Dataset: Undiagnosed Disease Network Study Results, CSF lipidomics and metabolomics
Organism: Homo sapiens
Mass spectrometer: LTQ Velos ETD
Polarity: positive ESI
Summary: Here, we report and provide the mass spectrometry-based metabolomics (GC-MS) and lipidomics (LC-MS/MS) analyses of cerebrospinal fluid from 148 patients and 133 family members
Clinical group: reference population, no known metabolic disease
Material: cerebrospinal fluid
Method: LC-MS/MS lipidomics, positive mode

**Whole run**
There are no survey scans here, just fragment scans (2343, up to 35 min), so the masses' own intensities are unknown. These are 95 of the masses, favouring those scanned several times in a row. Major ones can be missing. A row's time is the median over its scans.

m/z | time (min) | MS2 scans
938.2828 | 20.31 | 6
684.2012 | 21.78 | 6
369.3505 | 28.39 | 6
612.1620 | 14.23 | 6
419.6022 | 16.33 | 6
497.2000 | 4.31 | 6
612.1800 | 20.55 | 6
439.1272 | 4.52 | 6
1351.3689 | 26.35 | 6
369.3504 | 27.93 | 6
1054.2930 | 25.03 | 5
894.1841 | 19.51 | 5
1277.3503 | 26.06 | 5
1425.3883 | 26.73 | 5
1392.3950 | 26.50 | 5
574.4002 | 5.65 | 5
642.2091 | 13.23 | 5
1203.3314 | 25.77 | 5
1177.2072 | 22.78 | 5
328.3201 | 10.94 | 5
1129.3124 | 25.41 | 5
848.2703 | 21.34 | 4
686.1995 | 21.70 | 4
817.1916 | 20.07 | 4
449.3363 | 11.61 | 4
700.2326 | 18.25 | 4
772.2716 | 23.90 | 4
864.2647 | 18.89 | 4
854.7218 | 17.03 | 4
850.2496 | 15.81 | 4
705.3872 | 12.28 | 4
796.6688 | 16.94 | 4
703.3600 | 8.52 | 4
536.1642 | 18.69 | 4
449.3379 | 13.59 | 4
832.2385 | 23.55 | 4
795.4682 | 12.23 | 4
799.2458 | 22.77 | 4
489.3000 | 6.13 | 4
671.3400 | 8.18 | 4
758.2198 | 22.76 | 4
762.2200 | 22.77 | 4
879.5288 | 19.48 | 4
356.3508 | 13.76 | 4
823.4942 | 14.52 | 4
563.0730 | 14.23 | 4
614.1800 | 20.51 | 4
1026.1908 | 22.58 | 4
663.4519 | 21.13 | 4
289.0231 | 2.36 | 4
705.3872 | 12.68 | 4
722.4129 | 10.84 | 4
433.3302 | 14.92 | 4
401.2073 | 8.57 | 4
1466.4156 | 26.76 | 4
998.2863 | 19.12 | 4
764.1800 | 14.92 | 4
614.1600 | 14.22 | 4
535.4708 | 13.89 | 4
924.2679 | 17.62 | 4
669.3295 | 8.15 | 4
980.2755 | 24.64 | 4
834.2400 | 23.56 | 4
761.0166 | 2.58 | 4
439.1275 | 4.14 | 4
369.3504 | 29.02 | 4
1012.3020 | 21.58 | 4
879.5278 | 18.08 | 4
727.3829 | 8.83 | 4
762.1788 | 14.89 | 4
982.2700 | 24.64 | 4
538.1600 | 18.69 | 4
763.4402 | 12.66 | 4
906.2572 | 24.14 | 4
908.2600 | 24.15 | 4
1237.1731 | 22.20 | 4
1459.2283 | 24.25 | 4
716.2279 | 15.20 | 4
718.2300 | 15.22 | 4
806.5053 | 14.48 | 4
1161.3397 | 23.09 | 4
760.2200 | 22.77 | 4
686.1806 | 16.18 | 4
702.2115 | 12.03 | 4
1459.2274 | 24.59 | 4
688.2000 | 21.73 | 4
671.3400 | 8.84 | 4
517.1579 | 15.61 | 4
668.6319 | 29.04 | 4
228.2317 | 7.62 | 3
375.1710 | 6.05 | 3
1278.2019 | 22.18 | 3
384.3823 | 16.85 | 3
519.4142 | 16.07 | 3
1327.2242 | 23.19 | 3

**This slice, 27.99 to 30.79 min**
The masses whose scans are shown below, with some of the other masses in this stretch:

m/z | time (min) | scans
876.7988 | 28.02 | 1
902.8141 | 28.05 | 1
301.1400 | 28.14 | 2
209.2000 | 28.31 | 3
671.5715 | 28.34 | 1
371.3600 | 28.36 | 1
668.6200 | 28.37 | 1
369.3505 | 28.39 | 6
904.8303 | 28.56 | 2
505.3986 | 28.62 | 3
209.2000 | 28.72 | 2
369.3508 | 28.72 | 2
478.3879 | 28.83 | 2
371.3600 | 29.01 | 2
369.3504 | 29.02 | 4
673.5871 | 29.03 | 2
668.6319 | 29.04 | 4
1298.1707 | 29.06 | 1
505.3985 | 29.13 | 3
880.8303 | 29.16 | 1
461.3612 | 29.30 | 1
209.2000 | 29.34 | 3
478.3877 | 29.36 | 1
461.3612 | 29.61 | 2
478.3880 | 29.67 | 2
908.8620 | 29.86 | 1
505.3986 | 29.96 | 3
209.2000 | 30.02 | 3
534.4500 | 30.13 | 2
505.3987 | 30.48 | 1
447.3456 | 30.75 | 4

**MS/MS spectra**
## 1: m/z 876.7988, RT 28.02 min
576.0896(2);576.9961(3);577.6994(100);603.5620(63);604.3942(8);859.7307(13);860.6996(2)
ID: Best ion formula, uncertain: C55H106NO6+.

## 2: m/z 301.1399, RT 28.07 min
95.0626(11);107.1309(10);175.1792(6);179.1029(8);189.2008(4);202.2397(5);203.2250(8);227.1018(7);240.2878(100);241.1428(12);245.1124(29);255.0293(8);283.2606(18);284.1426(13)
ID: Ion formula C16H22NaO4+; adduct and structure open. Another ion of the same compound would help confirm this.

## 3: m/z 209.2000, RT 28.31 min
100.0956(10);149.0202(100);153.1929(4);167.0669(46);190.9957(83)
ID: Best ion formula, uncertain: C13H25N2+. This scan alone may not settle the call. Much of the strong signal is not assigned to this ion.

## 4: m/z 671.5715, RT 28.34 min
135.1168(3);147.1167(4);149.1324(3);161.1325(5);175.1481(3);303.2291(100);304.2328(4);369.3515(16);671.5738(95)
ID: Tentatively the lipid CE 18:2 (C45H76O2, [M+Na]+). (p = 0.58).
Peak assignments: 147.1167 C11H15+; 161.1325 C12H17+; 303.2291 C18H32NaO2+; 369.3515 C27H45+; 671.5738 C45H76NaO2+ precursor

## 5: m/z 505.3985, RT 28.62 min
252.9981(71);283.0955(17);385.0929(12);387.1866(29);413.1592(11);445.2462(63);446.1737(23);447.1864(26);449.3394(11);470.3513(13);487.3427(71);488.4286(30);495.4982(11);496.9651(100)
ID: Best ion formula, uncertain: C30H53N2O4+. This scan alone may not settle the call. Much of the strong signal is not assigned to this ion.

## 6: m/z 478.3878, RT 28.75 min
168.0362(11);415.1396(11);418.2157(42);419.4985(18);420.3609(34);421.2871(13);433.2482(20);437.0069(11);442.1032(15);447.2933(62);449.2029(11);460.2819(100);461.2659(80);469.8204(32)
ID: Best ion formula, uncertain: C29H52NO4+. Much of the strong signal is not assigned to this ion.

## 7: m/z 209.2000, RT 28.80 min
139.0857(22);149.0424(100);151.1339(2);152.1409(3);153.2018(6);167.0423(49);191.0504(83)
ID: Reads as siloxane background ion. This scan alone may not settle the call. (p = 0.93)

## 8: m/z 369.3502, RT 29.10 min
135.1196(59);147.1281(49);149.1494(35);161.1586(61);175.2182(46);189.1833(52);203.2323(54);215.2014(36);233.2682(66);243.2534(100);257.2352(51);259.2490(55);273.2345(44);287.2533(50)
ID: Best ion formula, uncertain: C27H45+. This scan alone may not settle the call. Much of the strong signal is not assigned to this ion.

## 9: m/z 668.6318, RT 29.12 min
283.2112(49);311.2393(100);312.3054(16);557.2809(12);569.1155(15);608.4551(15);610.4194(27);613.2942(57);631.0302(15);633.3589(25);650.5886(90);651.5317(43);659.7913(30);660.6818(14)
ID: Best ion formula, uncertain: C45H82NO2+. This scan alone may not settle the call.

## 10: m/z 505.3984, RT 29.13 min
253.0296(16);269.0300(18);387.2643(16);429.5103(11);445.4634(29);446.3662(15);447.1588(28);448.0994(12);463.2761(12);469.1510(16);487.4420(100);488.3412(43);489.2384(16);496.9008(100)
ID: Best ion formula, uncertain: C30H53N2O4+. This scan alone may not settle the call. Much of the strong signal is not assigned to this ion.

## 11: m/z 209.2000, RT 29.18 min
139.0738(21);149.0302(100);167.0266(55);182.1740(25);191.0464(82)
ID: Best ion formula, uncertain: C13H25N2+. This scan alone may not settle the call. Much of the strong signal is not assigned to this ion.

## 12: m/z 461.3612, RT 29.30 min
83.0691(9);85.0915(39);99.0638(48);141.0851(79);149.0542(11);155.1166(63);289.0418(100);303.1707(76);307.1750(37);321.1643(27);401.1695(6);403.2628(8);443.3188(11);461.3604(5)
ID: Best ion formula, uncertain: C29H49O4+. Another ion of the same compound would help confirm this. Much of the strong signal is not assigned to this ion.

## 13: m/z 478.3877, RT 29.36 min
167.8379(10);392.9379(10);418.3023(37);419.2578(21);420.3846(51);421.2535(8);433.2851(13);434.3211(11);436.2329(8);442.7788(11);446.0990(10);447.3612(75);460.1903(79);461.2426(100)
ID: Best ion formula, uncertain: C29H52NO4+. Much of the strong signal is not assigned to this ion.

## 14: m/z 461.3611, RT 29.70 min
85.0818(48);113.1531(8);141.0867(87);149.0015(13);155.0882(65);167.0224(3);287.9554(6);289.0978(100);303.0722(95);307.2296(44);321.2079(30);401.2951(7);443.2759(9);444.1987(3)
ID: Best ion formula, uncertain: C29H49O4+. Another ion of the same compound would help confirm this. Much of the strong signal is not assigned to this ion.

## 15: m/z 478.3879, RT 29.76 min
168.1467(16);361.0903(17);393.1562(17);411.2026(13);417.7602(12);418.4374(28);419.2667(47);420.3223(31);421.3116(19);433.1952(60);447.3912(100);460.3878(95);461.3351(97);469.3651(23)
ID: Best ion formula, uncertain: C29H52NO4+. This scan alone may not settle the call. Much of the strong signal is not assigned to this ion.

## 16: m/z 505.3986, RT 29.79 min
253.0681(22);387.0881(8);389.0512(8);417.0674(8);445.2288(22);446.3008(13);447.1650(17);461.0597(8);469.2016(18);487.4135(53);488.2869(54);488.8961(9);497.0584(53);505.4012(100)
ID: Best ion formula, uncertain: C30H53N2O4+. This scan alone may not settle the call. Much of the strong signal is not assigned to this ion.

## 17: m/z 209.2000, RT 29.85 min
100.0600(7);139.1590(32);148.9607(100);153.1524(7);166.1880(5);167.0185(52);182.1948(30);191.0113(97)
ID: Ion formula C13H25N2+; adduct and structure open. This scan alone may not settle the call. Much of the strong signal is not assigned to this ion.

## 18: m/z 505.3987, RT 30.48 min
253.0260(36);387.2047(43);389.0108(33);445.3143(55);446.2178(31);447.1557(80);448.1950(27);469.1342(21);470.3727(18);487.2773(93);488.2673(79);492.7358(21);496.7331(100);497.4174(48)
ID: Best ion formula, uncertain: C30H53N2O4+. This scan alone may not settle the call. Much of the strong signal is not assigned to this ion.

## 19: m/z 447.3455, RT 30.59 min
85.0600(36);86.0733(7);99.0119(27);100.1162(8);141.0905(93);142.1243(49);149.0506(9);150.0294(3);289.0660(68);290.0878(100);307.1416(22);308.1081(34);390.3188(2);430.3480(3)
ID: Best ion formula, uncertain: C28H47O4+. Much of the strong signal is not assigned to this ion.

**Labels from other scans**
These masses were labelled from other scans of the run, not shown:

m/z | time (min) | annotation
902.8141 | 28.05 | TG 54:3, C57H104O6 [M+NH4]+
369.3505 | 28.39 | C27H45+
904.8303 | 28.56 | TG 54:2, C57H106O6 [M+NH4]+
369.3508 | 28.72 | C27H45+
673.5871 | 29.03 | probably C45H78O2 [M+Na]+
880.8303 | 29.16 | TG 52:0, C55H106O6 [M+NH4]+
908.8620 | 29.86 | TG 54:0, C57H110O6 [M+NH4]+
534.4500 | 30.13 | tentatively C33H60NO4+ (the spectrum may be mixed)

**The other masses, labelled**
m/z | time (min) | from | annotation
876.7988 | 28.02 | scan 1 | tentatively C55H106NO6+
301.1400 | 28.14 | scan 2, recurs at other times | probably C16H22NaO4+ (perhaps background, or a peak's tail)
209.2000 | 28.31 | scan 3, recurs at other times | tentatively C13H25N2+ (the spectrum may be mixed) (perhaps background, or a peak's tail)
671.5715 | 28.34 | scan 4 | tentatively CE 18:2, C45H76O2 [M+Na]+
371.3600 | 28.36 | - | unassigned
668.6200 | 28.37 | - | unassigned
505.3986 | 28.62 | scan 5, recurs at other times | tentatively C30H53N2O4+ (the spectrum may be mixed) (perhaps background, or a peak's tail)
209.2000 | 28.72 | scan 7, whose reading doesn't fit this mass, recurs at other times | unassigned (perhaps background, or a peak's tail)
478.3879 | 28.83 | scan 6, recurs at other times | tentatively C29H52NO4+ (the spectrum may be mixed) (perhaps background, or a peak's tail)
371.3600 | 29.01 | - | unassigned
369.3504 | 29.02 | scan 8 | tentatively C27H45+ (the spectrum may be mixed)
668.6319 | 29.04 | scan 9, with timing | probably [M+NH4]+ of the molecule that gives 673.5871 (C45H78O2)
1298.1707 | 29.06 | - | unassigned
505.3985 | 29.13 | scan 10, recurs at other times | tentatively C30H53N2O4+ (the spectrum may be mixed) (perhaps background, or a peak's tail)
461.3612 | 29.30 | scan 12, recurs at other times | tentatively C29H49O4+ (the spectrum may be mixed) (perhaps background, or a peak's tail)
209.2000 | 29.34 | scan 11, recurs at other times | tentatively C13H25N2+ (the spectrum may be mixed) (perhaps background, or a peak's tail)
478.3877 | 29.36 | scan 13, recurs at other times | tentatively C29H52NO4+ (the spectrum may be mixed) (perhaps background, or a peak's tail)
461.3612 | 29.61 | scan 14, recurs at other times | tentatively C29H49O4+ (the spectrum may be mixed) (perhaps background, or a peak's tail)
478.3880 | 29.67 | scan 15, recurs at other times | tentatively C29H52NO4+ (the spectrum may be mixed) (perhaps background, or a peak's tail)
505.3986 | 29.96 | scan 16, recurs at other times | tentatively C30H53N2O4+ (the spectrum may be mixed) (perhaps background, or a peak's tail)
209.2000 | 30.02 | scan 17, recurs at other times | probably C13H25N2+ (the spectrum may be mixed) (perhaps background, or a peak's tail)
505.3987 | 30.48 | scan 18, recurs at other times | tentatively C30H53N2O4+ (the spectrum may be mixed) (perhaps background, or a peak's tail)
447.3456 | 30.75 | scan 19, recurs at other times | tentatively C28H47O4+ (the spectrum may be mixed) (perhaps background, or a peak's tail)

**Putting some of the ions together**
- At 29.03 min, 2 masses probably come from one molecule, C45H78O2: 673.5871 [M+Na]+ and 668.6319 [M+NH4]+.